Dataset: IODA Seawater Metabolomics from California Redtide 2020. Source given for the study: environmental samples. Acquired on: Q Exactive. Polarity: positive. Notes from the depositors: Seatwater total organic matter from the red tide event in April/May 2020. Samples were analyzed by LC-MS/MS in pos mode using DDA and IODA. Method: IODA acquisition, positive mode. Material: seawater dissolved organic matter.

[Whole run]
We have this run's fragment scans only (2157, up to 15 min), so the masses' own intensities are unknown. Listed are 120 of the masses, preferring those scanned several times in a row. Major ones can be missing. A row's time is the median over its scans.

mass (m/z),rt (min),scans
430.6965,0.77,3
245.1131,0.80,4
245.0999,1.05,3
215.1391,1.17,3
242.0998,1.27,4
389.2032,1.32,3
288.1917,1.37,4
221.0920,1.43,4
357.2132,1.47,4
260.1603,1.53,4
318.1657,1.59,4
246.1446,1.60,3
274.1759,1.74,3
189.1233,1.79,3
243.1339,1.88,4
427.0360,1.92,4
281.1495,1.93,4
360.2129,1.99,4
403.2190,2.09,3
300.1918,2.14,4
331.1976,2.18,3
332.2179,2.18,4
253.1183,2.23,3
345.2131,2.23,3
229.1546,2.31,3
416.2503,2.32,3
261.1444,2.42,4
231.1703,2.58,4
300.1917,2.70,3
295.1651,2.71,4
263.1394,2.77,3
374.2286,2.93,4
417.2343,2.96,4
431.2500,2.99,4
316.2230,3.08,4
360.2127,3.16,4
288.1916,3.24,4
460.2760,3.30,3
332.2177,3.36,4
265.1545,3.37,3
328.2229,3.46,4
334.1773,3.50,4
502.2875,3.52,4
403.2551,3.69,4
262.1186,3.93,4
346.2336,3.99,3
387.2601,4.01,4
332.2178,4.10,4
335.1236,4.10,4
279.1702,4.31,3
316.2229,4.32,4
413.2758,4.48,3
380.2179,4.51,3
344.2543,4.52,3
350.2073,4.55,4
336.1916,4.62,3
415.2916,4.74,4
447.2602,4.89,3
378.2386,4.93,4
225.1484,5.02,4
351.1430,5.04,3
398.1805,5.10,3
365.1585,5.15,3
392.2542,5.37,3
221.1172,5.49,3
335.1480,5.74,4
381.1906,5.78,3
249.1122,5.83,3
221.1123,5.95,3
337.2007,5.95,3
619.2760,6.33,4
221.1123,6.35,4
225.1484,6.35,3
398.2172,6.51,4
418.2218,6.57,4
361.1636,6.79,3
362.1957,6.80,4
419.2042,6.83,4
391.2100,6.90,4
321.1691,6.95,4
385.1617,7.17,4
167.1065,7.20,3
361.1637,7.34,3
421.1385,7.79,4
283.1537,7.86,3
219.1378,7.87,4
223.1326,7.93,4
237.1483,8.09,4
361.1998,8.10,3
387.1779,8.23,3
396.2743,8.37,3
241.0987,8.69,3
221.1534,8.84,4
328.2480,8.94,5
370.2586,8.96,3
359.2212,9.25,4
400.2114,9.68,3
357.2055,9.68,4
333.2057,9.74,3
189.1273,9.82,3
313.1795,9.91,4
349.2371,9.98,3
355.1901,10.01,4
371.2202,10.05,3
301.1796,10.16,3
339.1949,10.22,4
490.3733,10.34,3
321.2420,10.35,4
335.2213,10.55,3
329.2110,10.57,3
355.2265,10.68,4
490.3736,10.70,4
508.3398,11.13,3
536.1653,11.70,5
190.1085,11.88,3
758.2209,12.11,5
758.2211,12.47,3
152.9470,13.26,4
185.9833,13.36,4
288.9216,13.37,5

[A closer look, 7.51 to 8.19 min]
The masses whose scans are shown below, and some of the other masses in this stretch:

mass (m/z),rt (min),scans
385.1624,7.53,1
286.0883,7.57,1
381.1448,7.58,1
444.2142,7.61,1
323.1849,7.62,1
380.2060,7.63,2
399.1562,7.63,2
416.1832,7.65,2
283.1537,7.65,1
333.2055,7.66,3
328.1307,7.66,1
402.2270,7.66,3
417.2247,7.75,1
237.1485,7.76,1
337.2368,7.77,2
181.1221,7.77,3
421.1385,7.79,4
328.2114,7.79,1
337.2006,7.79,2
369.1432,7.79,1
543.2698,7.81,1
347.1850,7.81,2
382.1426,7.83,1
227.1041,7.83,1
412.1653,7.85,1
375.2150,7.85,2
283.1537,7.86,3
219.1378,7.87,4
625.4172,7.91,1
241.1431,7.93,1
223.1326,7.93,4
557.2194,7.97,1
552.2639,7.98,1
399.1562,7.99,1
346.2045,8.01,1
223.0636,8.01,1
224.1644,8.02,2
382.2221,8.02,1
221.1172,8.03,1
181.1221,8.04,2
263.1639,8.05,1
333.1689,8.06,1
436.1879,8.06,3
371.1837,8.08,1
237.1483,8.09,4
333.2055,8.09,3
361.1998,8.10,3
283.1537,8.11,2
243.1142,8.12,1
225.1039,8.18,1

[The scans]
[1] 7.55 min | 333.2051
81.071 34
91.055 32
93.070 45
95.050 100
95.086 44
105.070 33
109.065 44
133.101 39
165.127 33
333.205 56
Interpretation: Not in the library, but it fragments like 4-Androsten-11beta-ol-3,17-dione (CC12CC(O)C3C(CCC4=CC(=O)CCC43C)C1CCC2=O) offset by +30.0106 = +CH2O. (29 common, 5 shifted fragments) That gives C20H28O4 ([M+H]+). The link is tentative.
Fragment ions: 333.205 C20H29O4+ precursor; 165.127 C11H17O+; 133.101 C10H13+; 109.065 C7H9O+; 105.070 C8H9+; 95.086 C7H11+; 95.050 C6H7O+; 93.070 C7H9+; 91.055 C7H7+; 81.071 C6H9+

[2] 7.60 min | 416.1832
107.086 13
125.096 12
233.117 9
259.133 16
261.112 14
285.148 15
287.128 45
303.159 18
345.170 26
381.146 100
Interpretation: Best ion formula, uncertain: C20H31ClNO6+. This ion alone may not settle the call. (p = 0.85).
Fragment ions: 381.146 C20H26ClO5+ (H2O + NH3 lost); 345.170 C17H28ClNO4+•; 303.159 C18H23O4+; 287.128 C17H19O4+; 285.148 C18H21O3+; 233.117 C14H17O3+; 125.096 C8H13O+; 107.086 C8H11+

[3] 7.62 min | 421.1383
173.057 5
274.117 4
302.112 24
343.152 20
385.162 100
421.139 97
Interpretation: C20H27ClNaO6+; most likely C20H27ClO6 as [M+Na]+. No structure assigned. (p = 0.86).
Fragment ions: 421.139 C20H27ClNaO6+ precursor; 385.162 C20H26NaO6+ (HCl lost); 343.152 C18H24NaO5+ (C2H3ClO lost); 302.112 C15H19NaO5+•; 173.057 C9H10NaO2+
Candidates for C20H27ClO6 [M+Na]+, with the chance of each: 0.20 CC(C)C1(O)C(Cl)C2OC23C2(C)CCC4=C(COC4=O)C2CCC3(O)C1O; 0.17 CC(C)C1C(Cl)C2OC23C2(C)CC(O)C4C(=O)OCC4C2CC2OC23C1O; 0.10 CC(C)C1C(Cl)C2OC23C2(C)CC(O)C4=C(COC4=O)C2CCC3(O)C1O; 0.06 C=C1CCC(O)C2(C)C=CC(=O)C(C)C2C(O)C2(O)C(C)C(=O)OC2C1Cl; 0.47 something else

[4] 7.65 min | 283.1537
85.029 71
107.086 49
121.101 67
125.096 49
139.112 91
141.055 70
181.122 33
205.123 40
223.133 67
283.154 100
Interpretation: C15H23O5+; most likely C15H22O5 as [M+H]+. No structure assigned. (p = 0.93).
Fragment ions: 283.154 C15H23O5+ precursor; 223.133 C13H19O3+ (C2H4O2 lost); 205.123 C13H17O2+ (C2H6O3 lost); 181.122 C11H17O2+; 141.055 C7H9O3+; 139.112 C9H15O+; 125.096 C8H13O+; 121.101 C9H13+; 107.086 C8H11+; 85.029 C4H5O2+
Candidates for C15H22O5 [M+H]+, with the chance of each: 0.04 COC(=O)C=CC(=O)C1(C)CC(OC(C)=O)CC1(C)C; 0.04 CC(=O)OC1CC(=O)C(=O)C(C)=CC(C)(C)C(C)(O)C1; 0.04 COC(=O)C=CC12OC1(C)CC(OC(C)=O)CC2(C)C; 0.03 CC(=O)OC1CC(C)(C)C2(OC(C)=CC2=O)C(C)(O)C1 (in silico); 0.03 CC(=O)OC1CCC(C)(C)C23C=CC(C)(OO2)OC13C; 0.82 something else

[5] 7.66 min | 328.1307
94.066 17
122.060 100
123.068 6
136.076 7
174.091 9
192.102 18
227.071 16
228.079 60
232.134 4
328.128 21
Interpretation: Low-mass fragments fit 136.076 C8H10NO+, 122.060 C7H8NO+, 94.066 C6H8N+. Tentative formulas, best first: C16H23ClNO4+ 0.14. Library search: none.

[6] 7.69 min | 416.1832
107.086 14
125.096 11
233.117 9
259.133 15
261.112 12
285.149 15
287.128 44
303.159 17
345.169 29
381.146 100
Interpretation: Best ion formula, uncertain: C20H31ClNO6+. This ion alone may not settle the call. (p = 0.84).
Fragment ions: 381.146 C20H26ClO5+ (H2O + NH3 lost); 345.169 C17H28ClNO4+•; 303.159 C18H23O4+; 287.128 C17H19O4+; 285.149 C18H21O3+; 233.117 C14H17O3+; 125.096 C8H13O+; 107.086 C8H11+

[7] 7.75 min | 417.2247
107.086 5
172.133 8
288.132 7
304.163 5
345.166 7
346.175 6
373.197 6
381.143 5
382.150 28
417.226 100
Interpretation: C22H34NaO6+; most likely C22H34O6 as [M+Na]+. No structure assigned. (p = 0.83).
Fragment ions: 417.226 C22H34NaO6+ precursor; 346.175 C18H27NaO5+•; 107.086 C8H11+

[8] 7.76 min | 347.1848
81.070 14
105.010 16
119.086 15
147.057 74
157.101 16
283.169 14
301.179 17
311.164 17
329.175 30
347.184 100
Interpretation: Composition C20H27O5+; not identified further. (p = 1.00).
Fragment ions: 347.184 C20H27O5+ precursor; 329.175 C20H25O4+ (H2O lost); 311.164 C20H23O3+ (2 H2O lost); 301.179 C19H25O3+ (CH2O2 lost); 283.169 C19H23O2+ (CH2O2 + H2O lost); 157.101 C12H13+; 119.086 C9H11+; 81.070 C6H9+

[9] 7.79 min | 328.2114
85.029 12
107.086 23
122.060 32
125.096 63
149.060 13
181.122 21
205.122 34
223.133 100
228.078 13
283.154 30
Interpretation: Composition C17H30NO5+; not identified further. (p = 0.93).
Fragment ions: 283.154 C15H23O5+ (C2H7N lost); 223.133 C13H19O3+; 181.122 C11H17O2+; 149.060 C9H9O2+; 125.096 C8H13O+; 107.086 C8H11+; 85.029 C4H5O2+

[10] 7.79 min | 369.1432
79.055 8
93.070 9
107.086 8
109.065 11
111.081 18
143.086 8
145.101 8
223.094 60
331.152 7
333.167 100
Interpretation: Losses from the precursor: HCl to 333.167. Low-mass fragments fit 145.101 C11H13+, 143.086 C11H11+, 111.081 C7H11O+, 109.065 C7H9O+, 107.086 C8H11+, 93.070 C7H9+, 79.055 C6H7+. Formula: undetermined. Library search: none.

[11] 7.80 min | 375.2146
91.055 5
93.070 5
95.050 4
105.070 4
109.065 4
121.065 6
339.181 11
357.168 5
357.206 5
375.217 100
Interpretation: C20H32NaO5+; most likely C20H32O5 as [M+Na]+. No structure assigned. (p = 0.94).
Fragment ions: 375.217 C20H32NaO5+ precursor; 121.065 C8H9O+; 109.065 C7H9O+; 105.070 C8H9+; 95.050 C6H7O+; 93.070 C7H9+; 91.055 C7H7+

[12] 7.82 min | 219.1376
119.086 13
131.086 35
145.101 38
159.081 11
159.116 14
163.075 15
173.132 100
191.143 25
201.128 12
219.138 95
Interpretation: Composition C14H19O2+; not identified further. (p = 1.00).
Fragment ions: 219.138 C14H19O2+ precursor; 201.128 C14H17O+ (H2O lost); 191.143 C13H19O+ (CO lost); 173.132 C13H17+ (CH2O2 lost); 163.075 C10H11O2+ (C4H8 lost); 159.116 C12H15+ (C2H4O2 lost); 159.081 C11H11O+ (C3H8O lost); 145.101 C11H13+ (C3H6O2 lost); 131.086 C10H11+ (C4H8O2 lost); 119.086 C9H11+

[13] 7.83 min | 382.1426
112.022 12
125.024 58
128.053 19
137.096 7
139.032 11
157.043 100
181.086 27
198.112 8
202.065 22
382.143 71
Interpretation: Tentatively CCCC(NC(=O)C1(C)CSC(C(C)=NO)=N1)c1cc(OC)cc(=O)o1 or a related isomer (C17H23N3O5S, [M+H]+). (p = 0.52).
Fragment ions: 382.143 C17H24N3O5S+ precursor; 198.112 C10H16NO3+; 181.086 C10H13O3+; 157.043 C6H9N2OS+; 139.032 C6H7N2S+; 137.096 C9H13O+; 128.053 C6H10NS+; 125.024 C6H5O3+; 112.022 C5H6NS+
Candidates for C17H23N3O5S [M+H]+, with the chance of each: 0.37 CCCC(NC(=O)C1(C)CSC(C(C)=NO)=N1)c1cc(OC)cc(=O)o1; 0.03 CCCC(NC(=O)C1CSC(C(C)=NOC)=N1)c1cc(OC)cc(=O)o1; 0.60 something else

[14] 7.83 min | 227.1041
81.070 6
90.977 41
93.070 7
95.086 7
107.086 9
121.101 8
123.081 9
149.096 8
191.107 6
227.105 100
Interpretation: Composition C13H16NaO2+; not identified further. This ion alone may not settle the call. (p = 0.93).
Fragment ions: 227.105 C13H16NaO2+ precursor; 191.107 C12H15O2+ (CHNa lost); 149.096 C10H13O+ (C3H3NaO lost); 123.081 C8H11O+; 121.101 C9H13+; 107.086 C8H11+; 95.086 C7H11+; 93.070 C7H9+; 81.070 C6H9+

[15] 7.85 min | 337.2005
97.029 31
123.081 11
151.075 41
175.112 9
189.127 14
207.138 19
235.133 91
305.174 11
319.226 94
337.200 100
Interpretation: Composition C19H29O5+; not identified further. (p = 0.98).
Fragment ions: 337.200 C19H29O5+ precursor; 305.174 C18H25O4+ (CH4O lost); 235.133 C14H19O3+; 207.138 C13H19O2+; 189.127 C13H17O+; 175.112 C12H15O+; 151.075 C9H11O2+; 123.081 C8H11O+; 97.029 C5H5O2+

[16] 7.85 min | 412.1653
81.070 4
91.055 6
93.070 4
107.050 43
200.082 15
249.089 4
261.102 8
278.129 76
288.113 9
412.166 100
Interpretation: [M+H]+ of C25H21N3O3. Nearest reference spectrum Coelenteramide, c1(-c2ccc(O)cc2)cnc(NC(=O)Cc2ccc(O)cc2)c(Cc2ccccc2)n1; the fit is partial, so an isomer is as likely. Compound class: Benzene and substituted derivatives.
Fragment ions: 412.166 C25H22N3O3+ precursor; 288.113 C18H14N3O+; 278.129 C17H16N3O+; 261.102 C17H13N2O+; 200.082 C11H10N3O+; 107.050 C7H7O+; 91.055 C7H7+

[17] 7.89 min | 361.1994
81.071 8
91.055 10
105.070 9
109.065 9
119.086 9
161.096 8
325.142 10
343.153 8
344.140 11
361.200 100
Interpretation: Composition C21H29O5+; not identified further. (p = 1.00).
Fragment ions: 361.200 C21H29O5+ precursor; 161.096 C11H13O+; 119.086 C9H11+; 109.065 C7H9O+; 105.070 C8H9+; 91.055 C7H7+; 81.071 C6H9+

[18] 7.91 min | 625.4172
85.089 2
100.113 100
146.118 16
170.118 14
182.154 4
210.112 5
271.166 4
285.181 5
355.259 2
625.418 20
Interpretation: Best ion formula, uncertain: C32H57N4O8+. (p = 0.72).
Fragment ions: 625.418 C32H57N4O8+ precursor; 285.181 C14H25N2O4+; 210.112 C11H16NO3+; 182.154 C11H20NO+; 170.118 C9H16NO2+; 146.118 C7H16NO2+; 100.113 C6H14N+

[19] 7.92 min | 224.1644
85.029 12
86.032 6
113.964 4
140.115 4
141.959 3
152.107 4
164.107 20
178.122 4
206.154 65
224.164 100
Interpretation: Composition C13H22NO2+; not identified further. (p = 0.99).
Fragment ions: 224.164 C13H22NO2+ precursor; 206.154 C13H20NO+ (H2O lost); 164.107 C10H14NO+ (C3H8O lost); 152.107 C9H14NO+ (C4H8O lost); 85.029 C4H5O2+

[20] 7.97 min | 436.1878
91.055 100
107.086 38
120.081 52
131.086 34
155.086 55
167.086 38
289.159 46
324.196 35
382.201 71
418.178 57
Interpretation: Losses from the precursor: H2O to 418.178. Low-mass fragments fit 155.086 C12H11+, 131.086 C10H11+, 120.081 C8H10N+, 107.086 C8H11+, 91.055 C7H7+. Commonly read as 120.081 (phenylalanine immonium), 91.055 (benzyl or tropylium), though other structures fit. Tentative formulas, best first: C23H31ClNO5+ 0.30. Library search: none.

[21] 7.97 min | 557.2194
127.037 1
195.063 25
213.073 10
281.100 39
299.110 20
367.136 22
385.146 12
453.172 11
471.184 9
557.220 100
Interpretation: Likely CC(O)CC(=O)OC(C)CC(=O)OC(C)CC(=O)OC(C)CC(=O)OC(C)CC(=O)OC(C)CC(=O)O (C24H38O13, [M+Na]+). (p = 0.79). Likely class: Carboxylic acids and derivatives.
Fragment ions: 557.220 C24H38NaO13+ precursor; 471.184 C20H32NaO11+ (C4H6O2 lost); 453.172 C20H30NaO10+; 385.146 C16H26NaO9+; 367.136 C16H24NaO8+; 299.110 C12H20NaO7+; 281.100 C12H18NaO6+; 213.073 C8H14NaO5+; 195.063 C8H12NaO4+
Candidates for C24H38O13 [M+Na]+, with the chance of each: 0.79 CC(O)CC(=O)OC(C)CC(=O)OC(C)CC(=O)OC(C)CC(=O)OC(C)CC(=O)OC(C)CC(=O)O; 0.21 something else

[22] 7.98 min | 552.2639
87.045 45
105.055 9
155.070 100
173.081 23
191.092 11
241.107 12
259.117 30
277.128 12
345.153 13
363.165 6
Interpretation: Appears at about the same time as scan 21, and the two masses fit one molecule, C24H38O13, as [M+Na]+ there and [M+NH4]+ here. Likely CC(O)CC(=O)OC(C)CC(=O)OC(C)CC(=O)OC(C)CC(=O)OC(C)CC(=O)OC(C)CC(=O)O (C24H38O13, [M+NH4]+). (p = 0.76). Likely class: Carboxylic acids and derivatives.
Fragment ions: 363.165 C16H27O9+; 277.128 C12H21O7+; 259.117 C12H19O6+; 241.107 C12H17O5+; 191.092 C8H15O5+; 173.081 C8H13O4+; 155.070 C8H11O3+; 105.055 C4H9O3+; 87.045 C4H7O2+
Candidates for C24H38O13 [M+NH4]+, with the chance of each: 0.76 CC(O)CC(=O)OC(C)CC(=O)OC(C)CC(=O)OC(C)CC(=O)OC(C)CC(=O)OC(C)CC(=O)O; 0.24 something else

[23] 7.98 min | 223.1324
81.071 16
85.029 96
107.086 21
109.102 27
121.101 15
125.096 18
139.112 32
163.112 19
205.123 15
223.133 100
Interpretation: Composition C13H19O3+; not identified further. (p = 1.00).
Fragment ions: 223.133 C13H19O3+ precursor; 205.123 C13H17O2+ (H2O lost); 163.112 C11H15O+ (C2H4O2 lost); 139.112 C9H15O+ (C4H4O2 lost); 125.096 C8H13O+ (C5H6O2 lost); 121.101 C9H13+; 109.102 C8H13+; 107.086 C8H11+; 85.029 C4H5O2+; 81.071 C6H9+

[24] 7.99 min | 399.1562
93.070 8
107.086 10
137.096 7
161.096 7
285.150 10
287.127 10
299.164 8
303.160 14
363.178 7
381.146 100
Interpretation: Losses from the precursor: H2O to 381.146. Tentative formulas, best first: C24H24NaO4+ 0.55; C21H23N2O6+ 0.13; C20H28ClO6+ 0.09. Top candidate: [M+Na]+ of C24H24O4. Assuming C24H24NaO4+: peaks explained: 381.146 C24H22NaO3+, 287.127 C17H19O4+, 285.150 C18H21O3+, 161.096 C11H13O+, 137.096 C9H13O+, 107.086 C8H11+, 93.070 C7H9+. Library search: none.

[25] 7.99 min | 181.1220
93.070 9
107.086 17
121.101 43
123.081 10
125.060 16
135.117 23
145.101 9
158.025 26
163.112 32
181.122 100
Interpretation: Likely Dihydroactinidiolide, CC1(C)CCCC2(C)OC(=O)C=C12 (C11H16O2, [M+H]+). (p = 0.80). Likely class: Benzofurans.
Fragment ions: 181.122 C11H17O2+ precursor; 163.112 C11H15O+ (H2O lost); 145.101 C11H13+ (2 H2O lost); 135.117 C10H15+ (CH2O2 lost); 125.060 C7H9O2+ (C4H8 lost); 123.081 C8H11O+ (C3H6O lost); 121.101 C9H13+ (C2H4O2 lost); 107.086 C8H11+ (C3H6O2 lost); 93.070 C7H9+ (C4H8O2 lost)
Candidates for C11H16O2 [M+H]+, with the chance of each: 0.80 Dihydroactinidiolide, CC1(C)CCCC2(C)OC(=O)C=C12; 0.20 something else

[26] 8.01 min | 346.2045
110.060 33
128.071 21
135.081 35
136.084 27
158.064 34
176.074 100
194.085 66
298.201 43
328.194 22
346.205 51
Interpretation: Best ion formula, uncertain: C17H32NO4S+. (p = 0.87).
Fragment ions: 346.205 C17H32NO4S+ precursor; 328.194 C17H30NO3S+ (H2O lost); 298.201 C16H28NO4+ (CH4S lost); 194.085 C7H16NO3S+; 176.074 C7H14NO2S+; 158.064 C7H12NOS+; 135.081 C9H11O+; 128.071 C6H10NO2+; 110.060 C6H8NO+

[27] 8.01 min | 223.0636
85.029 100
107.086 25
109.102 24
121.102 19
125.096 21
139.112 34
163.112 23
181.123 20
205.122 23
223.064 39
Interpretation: Low-mass fragments fit 125.096 C8H13O+, 107.086 C8H11+, 85.029 C4H5O2+. Formula: undetermined. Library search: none.

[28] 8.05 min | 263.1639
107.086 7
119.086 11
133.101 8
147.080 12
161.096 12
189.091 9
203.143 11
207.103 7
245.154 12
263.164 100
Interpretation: Composition C16H23O3+; not identified further. (p = 1.00).
Fragment ions: 263.164 C16H23O3+ precursor; 245.154 C16H21O2+ (H2O lost); 207.103 C12H15O3+ (C4H8 lost); 203.143 C14H19O+ (C2H4O2 lost); 189.091 C12H13O2+ (C4H10O lost); 161.096 C11H13O+; 147.080 C10H11O+; 133.101 C10H13+; 119.086 C9H11+; 107.086 C8H11+

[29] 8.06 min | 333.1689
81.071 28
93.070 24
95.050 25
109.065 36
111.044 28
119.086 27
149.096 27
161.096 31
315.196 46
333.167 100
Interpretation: Low-mass fragments fit 149.096 C10H13O+, 119.086 C9H11+, 111.044 C6H7O2+, 109.065 C7H9O+, 95.050 C6H7O+, 93.070 C7H9+. Formula: undetermined. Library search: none.

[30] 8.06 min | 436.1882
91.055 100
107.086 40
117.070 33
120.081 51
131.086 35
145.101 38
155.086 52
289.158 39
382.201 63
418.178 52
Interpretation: Losses from the precursor: H2O to 418.178. Low-mass fragments fit 155.086 C12H11+, 145.101 C11H13+, 131.086 C10H11+, 120.081 C8H10N+, 117.070 C9H9+, 107.086 C8H11+, 91.055 C7H7+. Commonly read as 120.081 (phenylalanine immonium), 91.055 (benzyl or tropylium), though other structures fit. Formula: undetermined. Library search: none.

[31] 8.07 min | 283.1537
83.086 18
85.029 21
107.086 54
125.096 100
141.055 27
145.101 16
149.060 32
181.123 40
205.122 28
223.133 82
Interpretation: C15H23O5+; most likely C15H22O5 as [M+H]+. No structure assigned. (p = 0.89).
Fragment ions: 223.133 C13H19O3+ (C2H4O2 lost); 205.122 C13H17O2+ (C2H6O3 lost); 181.123 C11H17O2+; 149.060 C9H9O2+; 145.101 C11H13+; 141.055 C7H9O3+; 125.096 C8H13O+; 107.086 C8H11+; 85.029 C4H5O2+; 83.086 C6H11+

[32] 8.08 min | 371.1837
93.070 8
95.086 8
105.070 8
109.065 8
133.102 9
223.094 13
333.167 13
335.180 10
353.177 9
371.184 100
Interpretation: Best ion formula, uncertain: C20H28NaO5+. (p = 0.75).
Fragment ions: 371.184 C20H28NaO5+ precursor; 333.167 C17H26NaO5+ (C3H2 lost); 223.094 C10H16NaO4+; 133.102 C10H13+; 109.065 C7H9O+; 105.070 C8H9+; 95.086 C7H11+; 93.070 C7H9+

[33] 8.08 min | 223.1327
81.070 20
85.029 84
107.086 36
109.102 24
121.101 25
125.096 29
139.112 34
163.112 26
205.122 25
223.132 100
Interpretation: Composition C13H19O3+; not identified further. (p = 1.00).
Fragment ions: 223.132 C13H19O3+ precursor; 205.122 C13H17O2+ (H2O lost); 163.112 C11H15O+ (C2H4O2 lost); 139.112 C9H15O+ (C4H4O2 lost); 125.096 C8H13O+ (C5H6O2 lost); 121.101 C9H13+; 109.102 C8H13+; 107.086 C8H11+; 85.029 C4H5O2+; 81.070 C6H9+

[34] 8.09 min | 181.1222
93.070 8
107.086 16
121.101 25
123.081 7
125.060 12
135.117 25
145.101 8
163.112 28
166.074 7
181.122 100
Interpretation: [M+H]+ of C11H16O2. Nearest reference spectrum Dihydroactinidiolide, CC1(C)CCCC2(C)OC(=O)C=C12; the fit is partial, so an isomer is as likely. Compound class: Organoheterocyclic compounds / Benzofurans.
Fragment ions: 181.122 C11H17O2+ precursor; 163.112 C11H15O+ (H2O lost); 145.101 C11H13+ (2 H2O lost); 135.117 C10H15+ (CH2O2 lost); 125.060 C7H9O2+ (C4H8 lost); 123.081 C8H11O+ (C3H6O lost); 121.101 C9H13+ (C2H4O2 lost); 107.086 C8H11+ (C3H6O2 lost); 93.070 C7H9+ (C4H8O2 lost)

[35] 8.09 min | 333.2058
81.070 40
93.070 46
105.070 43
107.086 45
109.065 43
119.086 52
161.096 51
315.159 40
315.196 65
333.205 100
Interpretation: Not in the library, but it fragments like Trestolone (CC1C=C2CC(=O)CCC2C2CCC3(C)C(O)CCC3C12) offset by +43.9898 = +CO2. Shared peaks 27, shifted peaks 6. Ion C20H29O4+, neutral C20H28O4. The formula is firmer than the structure.
Fragment ions: 333.205 C20H29O4+ precursor; 315.196 C20H27O3+ (H2O lost); 161.096 C11H13O+; 119.086 C9H11+; 109.065 C7H9O+; 107.086 C8H11+; 105.070 C8H9+; 93.070 C7H9+; 81.070 C6H9+

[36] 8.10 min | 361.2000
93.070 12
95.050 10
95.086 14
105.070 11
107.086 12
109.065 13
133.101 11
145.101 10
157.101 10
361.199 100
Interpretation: Composition C21H29O5+; not identified further. (p = 0.99).
Fragment ions: 361.199 C21H29O5+ precursor; 157.101 C12H13+; 145.101 C11H13+; 133.101 C10H13+; 109.065 C7H9O+; 107.086 C8H11+; 105.070 C8H9+; 95.086 C7H11+; 95.050 C6H7O+; 93.070 C7H9+

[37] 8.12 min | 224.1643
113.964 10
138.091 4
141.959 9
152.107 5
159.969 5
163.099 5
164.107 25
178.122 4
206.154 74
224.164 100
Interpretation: C13H22NO2+; most likely C13H21NO2 as [M+H]+. No structure assigned. (p = 0.85).
Fragment ions: 224.164 C13H22NO2+ precursor; 206.154 C13H20NO+ (H2O lost); 178.122 C11H16NO+ (C2H6O lost); 164.107 C10H14NO+ (C3H8O lost); 152.107 C9H14NO+ (C4H8O lost); 138.091 C8H12NO+ (C5H10O lost)

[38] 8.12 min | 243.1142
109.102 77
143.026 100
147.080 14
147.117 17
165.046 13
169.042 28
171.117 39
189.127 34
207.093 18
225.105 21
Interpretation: C13H20ClO2+; most likely C13H19ClO2 as [M+H]+. No structure assigned. (p = 0.87).
Fragment ions: 225.105 C13H18ClO+ (H2O lost); 207.093 C13H16Cl+ (2 H2O lost); 189.127 C13H17O+; 171.117 C13H15+; 169.042 C9H10ClO+ (C4H10O lost); 165.046 C10H10Cl+; 147.117 C11H15+ (C2H5ClO2 lost); 147.080 C10H11O+; 143.026 C7H8ClO+; 109.102 C8H13+

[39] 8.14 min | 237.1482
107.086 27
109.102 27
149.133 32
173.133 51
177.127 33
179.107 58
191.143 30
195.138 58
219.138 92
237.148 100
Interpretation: C14H21O3+; most likely C14H20O3 as [M+H]+. No structure assigned. This scan alone may not settle the call. (p = 0.72).
Fragment ions: 237.148 C14H21O3+ precursor; 219.138 C14H19O2+ (H2O lost); 195.138 C12H19O2+ (C2H2O lost); 191.143 C13H19O+ (CH2O2 lost); 179.107 C11H15O2+ (C3H6O lost); 177.127 C12H17O+ (C2H4O2 lost); 173.133 C13H17+ (CH2O2 + H2O lost); 149.133 C11H17+ (C3H4O3 lost); 109.102 C8H13+; 107.086 C8H11+

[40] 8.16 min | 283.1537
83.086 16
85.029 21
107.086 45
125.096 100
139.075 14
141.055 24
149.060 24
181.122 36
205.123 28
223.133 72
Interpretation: C15H23O5+; most likely C15H22O5 as [M+H]+. No structure assigned. (p = 0.89).
Fragment ions: 223.133 C13H19O3+ (C2H4O2 lost); 205.123 C13H17O2+ (C2H6O3 lost); 181.122 C11H17O2+; 149.060 C9H9O2+; 141.055 C7H9O3+; 139.075 C8H11O2+; 125.096 C8H13O+; 107.086 C8H11+; 85.029 C4H5O2+; 83.086 C6H11+

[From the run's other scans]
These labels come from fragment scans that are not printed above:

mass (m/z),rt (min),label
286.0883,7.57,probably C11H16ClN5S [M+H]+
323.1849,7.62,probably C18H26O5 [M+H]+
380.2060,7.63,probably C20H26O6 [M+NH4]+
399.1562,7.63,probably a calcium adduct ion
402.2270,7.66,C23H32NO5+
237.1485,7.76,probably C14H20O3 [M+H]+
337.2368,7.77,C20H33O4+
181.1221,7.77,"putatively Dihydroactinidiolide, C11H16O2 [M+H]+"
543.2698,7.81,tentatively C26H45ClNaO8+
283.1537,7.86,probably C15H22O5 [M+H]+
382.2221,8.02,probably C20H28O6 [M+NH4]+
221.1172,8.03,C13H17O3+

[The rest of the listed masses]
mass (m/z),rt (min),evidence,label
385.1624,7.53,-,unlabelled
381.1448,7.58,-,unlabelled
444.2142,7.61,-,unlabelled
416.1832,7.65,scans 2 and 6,tentatively C20H31ClNO6+
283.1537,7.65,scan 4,probably C15H22O5 [M+H]+
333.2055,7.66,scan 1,probably C20H28O4 [M+H]+
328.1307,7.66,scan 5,unlabelled
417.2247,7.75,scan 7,probably C22H34O6 [M+Na]+
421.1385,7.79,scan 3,probably C20H27ClO6 [M+Na]+
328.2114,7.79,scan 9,C17H30NO5+
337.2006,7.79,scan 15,C19H29O5+
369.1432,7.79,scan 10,unlabelled
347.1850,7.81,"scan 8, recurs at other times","C20H27O5+ (perhaps background, or a peak's tail)"
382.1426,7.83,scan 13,"tentatively CCCC(NC(=O)C1(C)CSC(C(C)=NO)=N1)c1cc(OC)cc(=O)o1 or an isomer, C17H23N3O5S [M+H]+"
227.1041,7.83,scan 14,probably C13H16NaO2+
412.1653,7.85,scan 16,"tentatively Coelenteramide or an isomer, C25H21N3O3 [M+H]+"
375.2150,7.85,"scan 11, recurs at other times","probably C20H32O5 [M+Na]+ (perhaps background, or a peak's tail)"
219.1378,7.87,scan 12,C14H19O2+
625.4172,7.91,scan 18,tentatively C32H57N4O8+
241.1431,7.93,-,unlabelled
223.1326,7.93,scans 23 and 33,C13H19O3+
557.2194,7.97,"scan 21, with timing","probably [M+Na]+ of the molecule that gives 552.2639 (C24H38O13), usually a lab contaminant"
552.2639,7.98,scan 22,"likely CC(O)CC(=O)OC(C)CC(=O)OC(C)CC(=O)OC(C)CC(=O)OC(C)CC(=O)OC(C)CC(=O)O, C24H38O13 [M+NH4]+, usually a lab contaminant"
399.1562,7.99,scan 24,unlabelled
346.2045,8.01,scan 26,tentatively C17H32NO4S+
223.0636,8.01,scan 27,unlabelled
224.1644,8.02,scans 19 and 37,probably C13H21NO2 [M+H]+
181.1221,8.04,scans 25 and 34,"likely Dihydroactinidiolide, C11H16O2 [M+H]+"
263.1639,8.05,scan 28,C16H23O3+
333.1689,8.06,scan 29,unlabelled
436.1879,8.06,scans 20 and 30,unlabelled
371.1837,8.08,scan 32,tentatively C20H28NaO5+
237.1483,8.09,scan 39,probably C14H20O3 [M+H]+
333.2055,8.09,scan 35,C20H29O4+
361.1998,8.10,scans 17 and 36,C21H29O5+
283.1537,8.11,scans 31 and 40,probably C15H22O5 [M+H]+
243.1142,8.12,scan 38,probably C13H19ClO2 [M+H]+
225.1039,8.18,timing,probably [M+H-H2O]+ of the molecule that gives 243.1142 (C13H19ClO2)

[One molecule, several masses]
- At 7.98 min, 2 masses probably come from one molecule, likely CC(O)CC(=O)OC(C)CC(=O)OC(C)CC(=O)OC(C)CC(=O)OC(C)CC(=O)OC(C)CC(=O)O (C24H38O13), usually a lab contaminant: 552.2639 [M+NH4]+ and 557.2194 [M+Na]+.
- At 8.12 min, 2 masses probably come from one molecule, C13H19ClO2: 243.1142 [M+H]+ and 225.1039 [M+H-H2O]+.